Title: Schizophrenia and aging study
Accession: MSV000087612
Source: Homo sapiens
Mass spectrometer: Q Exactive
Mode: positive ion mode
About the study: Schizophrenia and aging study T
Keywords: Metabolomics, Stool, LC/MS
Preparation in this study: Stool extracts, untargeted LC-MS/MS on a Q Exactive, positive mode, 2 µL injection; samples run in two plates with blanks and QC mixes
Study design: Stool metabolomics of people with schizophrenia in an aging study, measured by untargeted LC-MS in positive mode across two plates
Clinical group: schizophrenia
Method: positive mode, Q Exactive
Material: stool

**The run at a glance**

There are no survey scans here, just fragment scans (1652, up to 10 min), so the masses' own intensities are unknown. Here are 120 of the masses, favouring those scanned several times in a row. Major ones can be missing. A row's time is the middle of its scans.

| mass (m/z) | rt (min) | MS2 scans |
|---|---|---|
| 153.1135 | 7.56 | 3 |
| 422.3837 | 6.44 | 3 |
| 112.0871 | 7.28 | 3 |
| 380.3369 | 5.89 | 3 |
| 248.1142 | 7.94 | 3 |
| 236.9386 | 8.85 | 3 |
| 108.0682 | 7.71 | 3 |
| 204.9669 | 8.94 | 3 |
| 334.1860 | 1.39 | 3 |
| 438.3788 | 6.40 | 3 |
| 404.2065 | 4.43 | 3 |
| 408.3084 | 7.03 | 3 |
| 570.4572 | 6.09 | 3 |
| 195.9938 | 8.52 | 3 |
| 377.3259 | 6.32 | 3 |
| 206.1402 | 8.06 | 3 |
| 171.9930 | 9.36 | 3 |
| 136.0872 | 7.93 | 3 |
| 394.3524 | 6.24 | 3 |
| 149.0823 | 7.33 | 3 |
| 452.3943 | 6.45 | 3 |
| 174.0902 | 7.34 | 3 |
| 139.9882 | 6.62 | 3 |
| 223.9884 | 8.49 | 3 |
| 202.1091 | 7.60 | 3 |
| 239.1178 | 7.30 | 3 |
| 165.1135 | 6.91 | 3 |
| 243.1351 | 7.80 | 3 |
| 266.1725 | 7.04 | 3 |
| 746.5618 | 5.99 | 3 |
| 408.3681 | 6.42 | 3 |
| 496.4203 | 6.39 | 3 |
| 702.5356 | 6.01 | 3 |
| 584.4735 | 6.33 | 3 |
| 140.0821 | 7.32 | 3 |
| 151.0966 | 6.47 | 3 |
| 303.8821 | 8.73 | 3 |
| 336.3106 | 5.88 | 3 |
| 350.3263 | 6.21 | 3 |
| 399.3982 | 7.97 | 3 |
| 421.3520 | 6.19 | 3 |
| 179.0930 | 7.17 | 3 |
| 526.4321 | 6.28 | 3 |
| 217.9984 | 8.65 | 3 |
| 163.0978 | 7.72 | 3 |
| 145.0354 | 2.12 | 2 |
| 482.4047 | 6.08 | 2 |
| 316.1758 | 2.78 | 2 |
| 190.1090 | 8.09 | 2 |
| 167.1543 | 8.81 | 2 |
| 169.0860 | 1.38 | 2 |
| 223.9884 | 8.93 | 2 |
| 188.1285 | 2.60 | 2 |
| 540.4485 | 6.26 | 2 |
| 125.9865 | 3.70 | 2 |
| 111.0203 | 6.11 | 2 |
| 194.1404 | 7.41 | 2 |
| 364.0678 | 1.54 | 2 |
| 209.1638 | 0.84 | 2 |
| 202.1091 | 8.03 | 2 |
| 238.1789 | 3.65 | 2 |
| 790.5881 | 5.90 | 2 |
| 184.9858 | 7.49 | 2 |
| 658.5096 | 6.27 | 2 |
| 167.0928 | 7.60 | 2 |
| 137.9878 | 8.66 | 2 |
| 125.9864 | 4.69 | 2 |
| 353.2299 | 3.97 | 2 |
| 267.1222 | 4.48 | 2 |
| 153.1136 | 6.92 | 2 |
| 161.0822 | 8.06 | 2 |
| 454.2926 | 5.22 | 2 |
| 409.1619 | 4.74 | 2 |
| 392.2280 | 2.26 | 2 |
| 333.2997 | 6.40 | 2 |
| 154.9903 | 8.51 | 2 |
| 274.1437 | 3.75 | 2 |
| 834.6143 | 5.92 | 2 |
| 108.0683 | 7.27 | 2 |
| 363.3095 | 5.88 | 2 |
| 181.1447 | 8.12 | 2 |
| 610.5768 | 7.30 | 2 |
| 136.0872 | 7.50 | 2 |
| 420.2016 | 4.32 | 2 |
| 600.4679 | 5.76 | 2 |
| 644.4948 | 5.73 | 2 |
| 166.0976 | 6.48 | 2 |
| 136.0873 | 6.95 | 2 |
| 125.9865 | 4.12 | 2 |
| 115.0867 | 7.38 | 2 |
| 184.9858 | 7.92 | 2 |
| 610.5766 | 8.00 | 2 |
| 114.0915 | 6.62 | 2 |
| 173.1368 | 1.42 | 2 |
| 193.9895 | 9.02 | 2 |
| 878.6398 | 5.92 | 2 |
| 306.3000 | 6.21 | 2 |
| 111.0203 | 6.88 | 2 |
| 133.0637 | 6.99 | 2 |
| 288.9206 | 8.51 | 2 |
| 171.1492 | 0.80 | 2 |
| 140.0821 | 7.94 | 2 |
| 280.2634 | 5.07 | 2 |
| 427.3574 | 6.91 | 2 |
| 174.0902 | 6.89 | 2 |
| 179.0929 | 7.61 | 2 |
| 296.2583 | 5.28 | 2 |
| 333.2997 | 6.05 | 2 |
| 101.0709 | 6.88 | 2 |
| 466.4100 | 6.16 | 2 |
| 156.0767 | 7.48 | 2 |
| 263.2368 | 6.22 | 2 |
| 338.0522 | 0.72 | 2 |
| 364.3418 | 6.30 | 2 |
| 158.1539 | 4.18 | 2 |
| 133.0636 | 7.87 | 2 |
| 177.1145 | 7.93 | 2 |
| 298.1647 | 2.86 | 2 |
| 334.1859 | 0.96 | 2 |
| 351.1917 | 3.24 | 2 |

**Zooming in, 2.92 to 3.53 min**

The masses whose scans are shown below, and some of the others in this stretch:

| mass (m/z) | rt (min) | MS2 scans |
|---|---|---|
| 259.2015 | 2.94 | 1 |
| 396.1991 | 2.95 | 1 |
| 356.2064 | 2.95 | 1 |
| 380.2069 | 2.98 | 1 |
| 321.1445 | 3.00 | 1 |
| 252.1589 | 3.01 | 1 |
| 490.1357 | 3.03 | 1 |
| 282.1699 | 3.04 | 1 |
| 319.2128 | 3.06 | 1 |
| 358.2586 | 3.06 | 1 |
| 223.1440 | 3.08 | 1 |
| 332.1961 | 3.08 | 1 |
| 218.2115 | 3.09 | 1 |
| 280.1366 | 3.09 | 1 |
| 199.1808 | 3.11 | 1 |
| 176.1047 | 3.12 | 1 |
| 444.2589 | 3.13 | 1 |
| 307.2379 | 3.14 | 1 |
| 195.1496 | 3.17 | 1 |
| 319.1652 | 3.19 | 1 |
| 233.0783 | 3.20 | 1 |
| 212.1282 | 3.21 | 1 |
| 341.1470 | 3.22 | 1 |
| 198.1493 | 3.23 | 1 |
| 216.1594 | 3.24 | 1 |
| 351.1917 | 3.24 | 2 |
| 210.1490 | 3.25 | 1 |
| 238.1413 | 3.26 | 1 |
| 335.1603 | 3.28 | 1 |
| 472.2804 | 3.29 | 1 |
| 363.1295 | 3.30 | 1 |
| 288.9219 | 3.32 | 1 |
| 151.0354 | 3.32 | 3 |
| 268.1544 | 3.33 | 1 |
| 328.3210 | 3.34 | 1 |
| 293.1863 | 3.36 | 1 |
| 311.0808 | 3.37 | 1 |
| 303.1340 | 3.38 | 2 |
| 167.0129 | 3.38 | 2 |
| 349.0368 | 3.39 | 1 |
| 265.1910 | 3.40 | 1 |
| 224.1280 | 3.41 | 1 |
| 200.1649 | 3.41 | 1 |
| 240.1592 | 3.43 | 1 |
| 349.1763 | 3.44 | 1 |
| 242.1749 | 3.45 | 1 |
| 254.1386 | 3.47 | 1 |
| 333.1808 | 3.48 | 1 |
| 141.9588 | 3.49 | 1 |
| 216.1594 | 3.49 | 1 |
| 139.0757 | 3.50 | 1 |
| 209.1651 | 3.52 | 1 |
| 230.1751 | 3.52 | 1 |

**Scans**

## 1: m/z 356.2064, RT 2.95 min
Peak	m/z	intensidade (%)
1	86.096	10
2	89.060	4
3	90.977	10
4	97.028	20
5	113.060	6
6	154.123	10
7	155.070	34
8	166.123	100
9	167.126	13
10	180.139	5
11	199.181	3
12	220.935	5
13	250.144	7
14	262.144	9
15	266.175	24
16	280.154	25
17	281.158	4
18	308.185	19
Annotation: Formula candidates: C18H30NO6+, score 0.72. If C18H30NO6+: peaks explained: 308.185 C17H26NO4+, 280.154 C15H22NO4+, 266.175 C15H24NO3+, 262.144 C15H20NO3+, 250.144 C14H20NO3+, 180.139 C11H18NO+, 166.123 C10H16NO+, 155.070 C8H11O3+, 154.123 C9H16NO+, 113.060 C6H9O2+, 97.028 C5H5O2+, 89.060 C4H9O2+. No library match.

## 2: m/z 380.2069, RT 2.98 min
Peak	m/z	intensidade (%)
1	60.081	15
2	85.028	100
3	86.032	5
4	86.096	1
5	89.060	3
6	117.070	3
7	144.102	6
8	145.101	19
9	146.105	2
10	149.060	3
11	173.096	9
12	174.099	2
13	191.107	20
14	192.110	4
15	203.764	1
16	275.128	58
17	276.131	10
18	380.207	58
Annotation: Ion C20H30NO6+, likely [M+H]+ of C20H29NO6; structure open. Class: Fatty Acyls.
Candidates for C20H29NO6 [M+H]+, with the chance of each:
- CC(Cc1ccc(C(C)C(=O)O)cc1)C(=O)OC(CC(=O)[O-])C[N+](C)(C)C (in silico) 0.12
- CC(Cc1ccc(C(C)C(=O)OC(CC(=O)[O-])C[N+](C)(C)C)cc1)C(=O)O (in silico) 0.06
- other 0.82
Annotated peaks:
- 60.081 C3H10N+
- 85.028 C4H5O2+
- 144.102 C7H14NO2+
- 145.101 C11H13+
- 173.096 C12H13O+
- 191.107 C12H15O2+
- 275.128 C16H19O4+
- 380.207 C20H30NO6+ precursor

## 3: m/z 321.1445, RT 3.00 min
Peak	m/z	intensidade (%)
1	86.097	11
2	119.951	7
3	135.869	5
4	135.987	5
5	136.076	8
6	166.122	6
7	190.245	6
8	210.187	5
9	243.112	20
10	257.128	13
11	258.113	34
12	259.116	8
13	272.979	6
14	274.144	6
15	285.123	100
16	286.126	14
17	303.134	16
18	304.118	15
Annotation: Ion C16H21N2O5+, likely [M+H]+ of C16H20N2O5; structure open.
Annotated peaks:
- 86.097 C5H12N+
- 136.076 C8H10NO+
- 166.122 C10H16NO+
- 243.112 C14H15N2O2+ (C2H6O3 lost)
- 257.128 C15H17N2O2+ (CH2O2 + H2O lost)
- 258.113 C15H16NO3+ (CH5NO2 lost)
- 285.123 C16H17N2O3+ (2 H2O lost)
- 303.134 C16H19N2O4+ (H2O lost)
- 304.118 C16H18NO5+ (NH3 lost)

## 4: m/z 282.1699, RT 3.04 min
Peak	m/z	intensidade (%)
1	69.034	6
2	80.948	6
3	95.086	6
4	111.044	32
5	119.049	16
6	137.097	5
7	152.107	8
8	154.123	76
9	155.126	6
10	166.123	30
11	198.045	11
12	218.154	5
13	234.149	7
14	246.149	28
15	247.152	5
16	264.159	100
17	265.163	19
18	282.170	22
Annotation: Ion C15H24NO4+, likely [M+H]+ of C15H23NO4; structure open.
Annotated peaks:
- 69.034 C4H5O+
- 95.086 C7H11+
- 111.044 C6H7O2+
- 119.049 C8H7O+
- 137.097 C9H13O+
- 152.107 C9H14NO+
- 154.123 C9H16NO+
- 166.123 C10H16NO+
- 218.154 C14H20NO+ (CH2O2 + H2O lost)
- 234.149 C14H20NO2+ (CH4O2 lost)
- 246.149 C15H20NO2+ (2 H2O lost)
- 264.159 C15H22NO3+ (H2O lost)
- 282.170 C15H24NO4+ precursor

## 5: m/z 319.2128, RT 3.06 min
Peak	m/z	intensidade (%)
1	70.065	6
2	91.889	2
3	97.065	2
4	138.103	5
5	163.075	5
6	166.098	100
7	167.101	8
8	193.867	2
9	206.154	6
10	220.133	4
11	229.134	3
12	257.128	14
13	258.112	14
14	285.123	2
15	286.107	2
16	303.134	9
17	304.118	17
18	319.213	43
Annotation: By mass alone: 166.098 C8H12N3O+, 70.065 C4H8N+. Formula candidates: C17H27N4O2+, score 0.14. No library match.

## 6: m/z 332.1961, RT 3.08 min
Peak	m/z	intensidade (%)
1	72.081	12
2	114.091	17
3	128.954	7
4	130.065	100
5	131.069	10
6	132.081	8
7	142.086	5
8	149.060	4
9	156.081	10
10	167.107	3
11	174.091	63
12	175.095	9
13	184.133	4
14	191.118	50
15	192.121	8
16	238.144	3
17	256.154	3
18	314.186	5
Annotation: Ion C18H26N3O3+, likely [M+H]+ of C18H25N3O3; structure open. Class: Carboxylic acids and derivatives.
Candidates for C18H25N3O3 [M+H]+, with the chance of each:
- CC(=O)NC(C(=O)NC(CO)Cc1c[nH]c2ccccc12)C(C)C (in silico) 0.19
- other 0.81
Annotated peaks:
- 72.081 C4H10N+
- 114.091 C6H12NO+
- 130.065 C9H8N+
- 132.081 C9H10N+
- 142.086 C7H12NO2+
- 156.081 C11H10N+
- 174.091 C11H12NO+
- 191.118 C11H15N2O+
- 314.186 C18H24N3O2+ (H2O lost)

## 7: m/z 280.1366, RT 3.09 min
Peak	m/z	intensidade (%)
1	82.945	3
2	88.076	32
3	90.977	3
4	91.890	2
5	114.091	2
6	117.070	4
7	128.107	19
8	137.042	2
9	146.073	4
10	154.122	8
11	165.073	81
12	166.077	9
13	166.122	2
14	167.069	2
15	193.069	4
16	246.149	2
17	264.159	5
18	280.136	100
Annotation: [M+H]+, C15H21NO2S, CSc1ccc(C(=O)C(C)(C)N2CCOCC2)cc1, 2-Methyl-4'-(methylthio)-2-morpholinopropiophenone [level 2].
Annotated peaks:
- 88.076 C4H10NO+
- 114.091 C6H12NO+
- 117.070 C9H9+
- 128.107 C7H14NO+
- 137.042 C8H9S+
- 165.073 C10H13S+
- 193.069 C11H13OS+ (C4H9NO lost)
- 280.136 C15H22NO2S+ precursor

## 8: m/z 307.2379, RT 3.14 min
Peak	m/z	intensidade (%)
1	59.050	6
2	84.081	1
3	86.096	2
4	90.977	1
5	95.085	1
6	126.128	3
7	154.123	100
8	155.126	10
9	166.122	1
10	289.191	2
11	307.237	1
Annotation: Ion formula C18H31N2O2+; adduct and structure open.
Annotated peaks:
- 59.050 C3H7O+
- 154.123 C9H16NO+
- 307.237 C18H31N2O2+ precursor

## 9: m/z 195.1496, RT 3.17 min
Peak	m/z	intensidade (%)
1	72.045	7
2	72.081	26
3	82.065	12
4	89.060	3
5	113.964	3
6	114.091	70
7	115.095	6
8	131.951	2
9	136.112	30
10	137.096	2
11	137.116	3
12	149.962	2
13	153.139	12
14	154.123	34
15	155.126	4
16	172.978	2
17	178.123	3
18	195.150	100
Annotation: Ion formula C11H19N2O+; adduct and structure open.
Annotated peaks:
- 72.045 C3H6NO+
- 72.081 C4H10N+
- 82.065 C5H8N+
- 114.091 C6H12NO+ (C5H7N lost)
- 136.112 C9H14N+ (C2H5NO lost)
- 153.139 C9H17N2+ (C2H2O lost)
- 154.123 C9H16NO+ (C2H3N lost)
- 178.123 C11H16NO+ (NH3 lost)
- 195.150 C11H19N2O+ precursor

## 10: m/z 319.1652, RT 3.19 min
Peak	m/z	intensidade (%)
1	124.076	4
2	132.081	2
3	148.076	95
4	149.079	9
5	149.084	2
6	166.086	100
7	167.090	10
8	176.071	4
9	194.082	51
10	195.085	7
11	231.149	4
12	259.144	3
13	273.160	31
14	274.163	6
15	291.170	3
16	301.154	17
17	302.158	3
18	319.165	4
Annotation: Ion C17H23N2O4+, likely [M+H]+ of C17H22N2O4; structure open.
Annotated peaks:
- 124.076 C7H10NO+
- 148.076 C9H10NO+
- 166.086 C9H12NO2+
- 194.082 C10H12NO3+
- 231.149 C14H19N2O+ (C3H4O3 lost)
- 273.160 C16H21N2O2+ (CH2O2 lost)
- 301.154 C17H21N2O3+ (H2O lost)
- 319.165 C17H23N2O4+ precursor

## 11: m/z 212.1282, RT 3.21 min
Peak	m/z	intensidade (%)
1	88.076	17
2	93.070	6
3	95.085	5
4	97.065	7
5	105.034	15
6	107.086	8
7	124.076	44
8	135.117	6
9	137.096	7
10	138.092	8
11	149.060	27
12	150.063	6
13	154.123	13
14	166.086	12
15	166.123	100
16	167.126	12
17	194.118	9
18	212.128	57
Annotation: Ion C11H18NO3+, likely [M+H]+ of C11H17NO3; structure open.
Annotated peaks:
- 88.076 C4H10NO+
- 93.070 C7H9+
- 95.085 C7H11+
- 97.065 C6H9O+
- 105.034 C7H5O+
- 107.086 C8H11+
- 124.076 C7H10NO+ (C4H8O2 lost)
- 135.117 C10H15+ (CH3NO3 lost)
- 137.096 C9H13O+ (C2H5NO2 lost)
- 138.092 C8H12NO+ (C3H6O2 lost)
- 149.060 C9H9O2+
- 154.123 C9H16NO+ (C2H2O2 lost)
- 166.086 C9H12NO2+ (C2H6O lost)
- 166.123 C10H16NO+ (CH2O2 lost)
- 194.118 C11H16NO2+ (H2O lost)
- 212.128 C11H18NO3+ precursor

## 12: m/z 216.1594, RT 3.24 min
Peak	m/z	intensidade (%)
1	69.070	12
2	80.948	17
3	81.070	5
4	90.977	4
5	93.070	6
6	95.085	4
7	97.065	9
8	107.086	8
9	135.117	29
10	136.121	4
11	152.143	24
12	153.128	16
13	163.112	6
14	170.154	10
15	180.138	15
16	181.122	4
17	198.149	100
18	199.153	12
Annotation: Ion C11H22NO3+, likely [M+H]+ of C11H21NO3; structure open.
Candidates for C11H21NO3 [M+H]+, with the chance of each:
- 11-amino-11-oxoundecanoic acid, NC(=O)CCCCCCCCCC(=O)O (in silico) 0.19
- 11-amino-2-oxoundecanoic acid, NCCCCCCCCCC(=O)C(=O)O 0.03
- other 0.78
Annotated peaks:
- 69.070 C5H9+
- 81.070 C6H9+
- 93.070 C7H9+
- 95.085 C7H11+
- 97.065 C6H9O+
- 107.086 C8H11+
- 135.117 C10H15+
- 152.143 C10H18N+ (CH2O2 + H2O lost)
- 153.128 C10H17O+ (CH5NO2 lost)
- 163.112 C11H15O+ (2 H2O + NH3 lost)
- 170.154 C10H20NO+ (CH2O2 lost)
- 180.138 C11H18NO+ (2 H2O lost)
- 181.122 C11H17O2+ (H2O + NH3 lost)
- 198.149 C11H20NO2+ (H2O lost)

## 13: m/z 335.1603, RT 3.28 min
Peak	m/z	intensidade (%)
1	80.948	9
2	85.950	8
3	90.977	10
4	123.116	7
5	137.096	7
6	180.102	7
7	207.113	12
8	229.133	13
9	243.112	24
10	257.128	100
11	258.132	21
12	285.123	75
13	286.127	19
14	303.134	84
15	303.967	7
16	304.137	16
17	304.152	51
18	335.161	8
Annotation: Ion C17H23N2O5+, likely [M+H]+ of C17H22N2O5; structure open.
Annotated peaks:
- 123.116 C9H15+
- 137.096 C9H13O+
- 180.102 C10H14NO2+
- 207.113 C11H15N2O2+
- 229.133 C14H17N2O+
- 243.112 C14H15N2O2+ (C3H8O3 lost)
- 257.128 C15H17N2O2+ (C2H6O3 lost)
- 285.123 C16H17N2O3+
- 303.134 C16H19N2O4+ (CH4O lost)
- 335.161 C17H23N2O5+ precursor

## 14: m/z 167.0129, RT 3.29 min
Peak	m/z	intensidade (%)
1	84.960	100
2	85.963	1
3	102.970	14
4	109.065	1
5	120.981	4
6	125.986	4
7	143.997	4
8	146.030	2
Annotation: Likely inorganic or metal-containing ion.

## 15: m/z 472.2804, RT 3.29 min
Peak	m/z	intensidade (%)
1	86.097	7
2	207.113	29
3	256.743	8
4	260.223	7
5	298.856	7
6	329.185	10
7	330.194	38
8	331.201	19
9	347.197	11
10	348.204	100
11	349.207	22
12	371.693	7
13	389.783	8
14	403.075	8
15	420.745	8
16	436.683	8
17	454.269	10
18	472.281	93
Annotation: Tentative composition C26H38N3O5+. Another ion of the same compound would help confirm this.
Annotated peaks:
- 86.097 C5H12N+
- 207.113 C11H15N2O2+
- 330.194 C19H26N2O3+•
- 331.201 C19H27N2O3+
- 347.197 C19H27N2O4+
- 348.204 C19H28N2O4+•
- 454.269 C26H36N3O4+ (H2O lost)
- 472.281 C26H38N3O5+ precursor

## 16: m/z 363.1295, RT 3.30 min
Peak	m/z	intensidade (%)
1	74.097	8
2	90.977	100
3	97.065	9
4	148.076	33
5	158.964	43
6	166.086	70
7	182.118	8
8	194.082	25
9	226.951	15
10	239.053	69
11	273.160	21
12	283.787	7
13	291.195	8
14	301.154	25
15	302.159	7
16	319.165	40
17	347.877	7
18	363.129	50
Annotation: By mass alone: 166.086 C9H12NO2+, 97.065 C6H9O+, 74.097 C4H12N+. No formula scored well. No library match.

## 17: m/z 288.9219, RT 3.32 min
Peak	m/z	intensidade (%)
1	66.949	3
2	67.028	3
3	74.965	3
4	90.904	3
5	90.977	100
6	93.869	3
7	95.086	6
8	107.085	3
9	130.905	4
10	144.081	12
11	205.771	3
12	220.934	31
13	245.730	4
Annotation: No formula scored well. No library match.

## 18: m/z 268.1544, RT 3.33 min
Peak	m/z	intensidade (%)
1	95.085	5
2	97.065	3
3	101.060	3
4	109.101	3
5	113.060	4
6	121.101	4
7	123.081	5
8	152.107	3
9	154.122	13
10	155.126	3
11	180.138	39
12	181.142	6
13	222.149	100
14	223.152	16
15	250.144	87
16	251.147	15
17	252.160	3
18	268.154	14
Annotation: Ion C14H22NO4+, likely [M+H]+ of C14H21NO4; structure open. Class: Carboxylic acids and derivatives.
Annotated peaks:
- 95.085 C7H11+
- 123.081 C8H11O+
- 154.122 C9H16NO+
- 180.138 C11H18NO+ (C3H4O3 lost)
- 222.149 C13H20NO2+ (CH2O2 lost)
- 250.144 C14H20NO3+ (H2O lost)
- 268.154 C14H22NO4+ precursor

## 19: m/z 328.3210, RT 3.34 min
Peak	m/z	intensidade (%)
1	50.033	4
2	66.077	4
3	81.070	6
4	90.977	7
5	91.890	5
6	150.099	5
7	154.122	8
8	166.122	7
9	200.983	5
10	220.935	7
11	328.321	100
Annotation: Ion C20H42NO2+, likely [M+H]+ of C20H41NO2; structure open.

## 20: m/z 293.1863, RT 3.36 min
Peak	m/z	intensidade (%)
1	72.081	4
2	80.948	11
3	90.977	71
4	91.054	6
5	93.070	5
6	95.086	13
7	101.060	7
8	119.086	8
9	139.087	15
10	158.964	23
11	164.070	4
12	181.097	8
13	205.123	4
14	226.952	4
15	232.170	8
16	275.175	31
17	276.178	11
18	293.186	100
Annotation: Tentative composition C16H25N2O3+.

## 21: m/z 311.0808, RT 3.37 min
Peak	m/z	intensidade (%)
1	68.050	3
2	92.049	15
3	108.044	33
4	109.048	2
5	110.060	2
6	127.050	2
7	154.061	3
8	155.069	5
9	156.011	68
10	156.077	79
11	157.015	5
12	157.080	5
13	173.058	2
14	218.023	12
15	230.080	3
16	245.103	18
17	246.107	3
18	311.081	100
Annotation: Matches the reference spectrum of Sulfadimethoxine. Formula C12H14N4O4S, ion [M+H]+, structure COc1cc(NS(=O)(=O)c2ccc(N)cc2)nc(OC)n1. The isomer Sulfadoxine (COc1ncnc(NS(=O)(=O)c2ccc(N)cc2)c1OC) fits about as well. Belongs to Benzenoids / Benzene and substituted derivatives.
Annotated peaks:
- 92.049 C6H6N+
- 108.044 C6H6NO+
- 110.060 C6H8NO+
- 127.050 C5H7N2O2+
- 154.061 C6H8N3O2+
- 156.011 C6H6NO2S+
- 156.077 C6H10N3O2+
- 218.023 C6H8N3O4S+ (C6H7N lost)
- 245.103 C12H13N4O2+ (H2O2S lost)
- 311.081 C12H15N4O4S+ precursor

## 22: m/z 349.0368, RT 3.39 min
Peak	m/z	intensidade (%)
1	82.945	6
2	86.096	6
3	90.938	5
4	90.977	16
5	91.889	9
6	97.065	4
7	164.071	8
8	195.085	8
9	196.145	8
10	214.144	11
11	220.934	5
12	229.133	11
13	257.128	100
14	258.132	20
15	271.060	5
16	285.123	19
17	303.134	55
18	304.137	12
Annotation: Appears at about the same time as scan 21, and the two masses fit one molecule, C12H14N4O4S, as [M+H]+ there and [M+K]+ here. The ion is then C12H14KN4O4S+.

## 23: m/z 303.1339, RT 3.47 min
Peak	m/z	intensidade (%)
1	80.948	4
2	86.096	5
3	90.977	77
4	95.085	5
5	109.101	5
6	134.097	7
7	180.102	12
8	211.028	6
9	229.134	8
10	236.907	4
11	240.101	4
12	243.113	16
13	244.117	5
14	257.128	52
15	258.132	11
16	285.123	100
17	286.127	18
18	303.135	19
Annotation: Ion C16H19N2O4+, likely [M+H]+ of C16H18N2O4; structure open.
Annotated peaks:
- 86.096 C5H12N+
- 95.085 C7H11+
- 109.101 C8H13+
- 134.097 C9H12N+
- 180.102 C10H14NO2+
- 229.134 C14H17N2O+ (C2H2O3 lost)
- 240.101 C15H14NO2+ (CH5NO2 lost)
- 243.113 C14H15N2O2+ (C2H4O2 lost)
- 257.128 C15H17N2O2+ (CH2O2 lost)
- 285.123 C16H17N2O3+ (H2O lost)
- 303.135 C16H19N2O4+ precursor

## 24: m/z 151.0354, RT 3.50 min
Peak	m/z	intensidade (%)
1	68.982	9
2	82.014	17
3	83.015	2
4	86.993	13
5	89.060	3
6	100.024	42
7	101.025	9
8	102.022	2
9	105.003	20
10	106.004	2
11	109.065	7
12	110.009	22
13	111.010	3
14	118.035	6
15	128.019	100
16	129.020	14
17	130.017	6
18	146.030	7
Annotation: Probably not a sample metabolite as such: magnesium adduct ion, MgC5H7N2O2+.

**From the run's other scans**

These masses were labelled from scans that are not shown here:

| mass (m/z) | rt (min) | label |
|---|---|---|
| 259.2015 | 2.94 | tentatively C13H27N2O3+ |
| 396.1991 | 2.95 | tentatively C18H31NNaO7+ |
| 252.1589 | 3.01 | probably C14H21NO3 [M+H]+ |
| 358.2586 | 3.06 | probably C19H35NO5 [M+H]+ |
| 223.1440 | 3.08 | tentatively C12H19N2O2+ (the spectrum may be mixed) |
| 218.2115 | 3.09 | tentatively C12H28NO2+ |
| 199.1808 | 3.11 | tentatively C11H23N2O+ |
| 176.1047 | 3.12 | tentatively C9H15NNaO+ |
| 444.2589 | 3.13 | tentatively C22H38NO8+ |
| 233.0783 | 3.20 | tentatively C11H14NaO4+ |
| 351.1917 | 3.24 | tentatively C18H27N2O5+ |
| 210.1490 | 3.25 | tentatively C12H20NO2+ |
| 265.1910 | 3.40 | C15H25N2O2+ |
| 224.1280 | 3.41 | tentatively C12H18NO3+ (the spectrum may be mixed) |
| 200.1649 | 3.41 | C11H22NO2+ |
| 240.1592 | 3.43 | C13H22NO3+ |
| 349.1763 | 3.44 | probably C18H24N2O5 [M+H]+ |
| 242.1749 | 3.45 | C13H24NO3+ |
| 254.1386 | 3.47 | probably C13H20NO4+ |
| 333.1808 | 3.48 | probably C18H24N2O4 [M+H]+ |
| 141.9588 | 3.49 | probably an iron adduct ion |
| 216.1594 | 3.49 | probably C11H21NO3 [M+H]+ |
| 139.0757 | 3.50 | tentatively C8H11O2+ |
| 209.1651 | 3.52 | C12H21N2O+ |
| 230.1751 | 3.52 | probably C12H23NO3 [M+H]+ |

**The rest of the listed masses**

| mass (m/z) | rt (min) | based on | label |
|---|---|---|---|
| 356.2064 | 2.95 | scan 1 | unknown |
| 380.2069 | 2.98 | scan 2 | probably C20H29NO6 [M+H]+ |
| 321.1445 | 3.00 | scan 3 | probably C16H20N2O5 [M+H]+ |
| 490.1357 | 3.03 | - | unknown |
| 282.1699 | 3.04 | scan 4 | probably C15H23NO4 [M+H]+ |
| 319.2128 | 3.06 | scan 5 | unknown |
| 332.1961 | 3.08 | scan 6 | probably C18H25N3O3 [M+H]+ |
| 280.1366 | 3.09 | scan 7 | putatively 2-Methyl-4'-(methylthio)-2-morpholinopropiophenone, C15H21NO2S [M+H]+, usually a lab contaminant |
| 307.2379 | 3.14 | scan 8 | C18H31N2O2+ |
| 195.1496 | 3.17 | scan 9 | C11H19N2O+ |
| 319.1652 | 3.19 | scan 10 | probably C17H22N2O4 [M+H]+ |
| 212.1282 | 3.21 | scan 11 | probably C11H17NO3 [M+H]+ |
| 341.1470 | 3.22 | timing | probably [M+Na]+ of the molecule that gives 319.1652 (C17H22N2O4) |
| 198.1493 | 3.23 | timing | probably [M+H-H2O]+ of the molecule that gives 216.1594 (C11H21NO3) |
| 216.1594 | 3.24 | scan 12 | probably C11H21NO3 [M+H]+ |
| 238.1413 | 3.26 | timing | probably [M+Na]+ of the molecule that gives 216.1594 (C11H21NO3) |
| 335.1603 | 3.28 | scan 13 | probably C17H22N2O5 [M+H]+ |
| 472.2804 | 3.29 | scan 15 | tentatively C26H38N3O5+ |
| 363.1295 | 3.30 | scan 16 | unknown |
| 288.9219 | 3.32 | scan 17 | unknown |
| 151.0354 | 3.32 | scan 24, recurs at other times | probably a magnesium adduct ion (perhaps background, or a peak's tail) |
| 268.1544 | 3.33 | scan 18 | probably C14H21NO4 [M+H]+ |
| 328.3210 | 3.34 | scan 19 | probably C20H41NO2 [M+H]+ |
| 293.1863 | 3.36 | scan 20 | tentatively C16H25N2O3+ |
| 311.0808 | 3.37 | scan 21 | putatively Sulfadimethoxine or an isomer, C12H14N4O4S [M+H]+, often an added standard |
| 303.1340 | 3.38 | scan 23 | probably C16H18N2O4 [M+H]+ |
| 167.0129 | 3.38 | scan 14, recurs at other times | probably an inorganic or metal-containing ion (perhaps background, or a peak's tail) |
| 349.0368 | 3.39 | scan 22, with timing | probably [M+K]+ of the molecule that gives 311.0808 (putatively Sulfadimethoxine or an isomer), often an added standard |

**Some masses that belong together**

- At 3.19 min, 2 masses probably come from one molecule, C17H22N2O4: 319.1652 [M+H]+ and 341.1470 [M+Na]+.
- At 3.24 min, 3 masses probably come from one molecule, C11H21NO3: 216.1594 [M+H]+, 238.1413 [M+Na]+ and 198.1493 [M+H-H2O]+.
- At 3.37 min, 2 masses probably come from one molecule, putatively Sulfadimethoxine or an isomer (C12H14N4O4S), often an added standard: 311.0808 [M+H]+ and 349.0368 [M+K]+.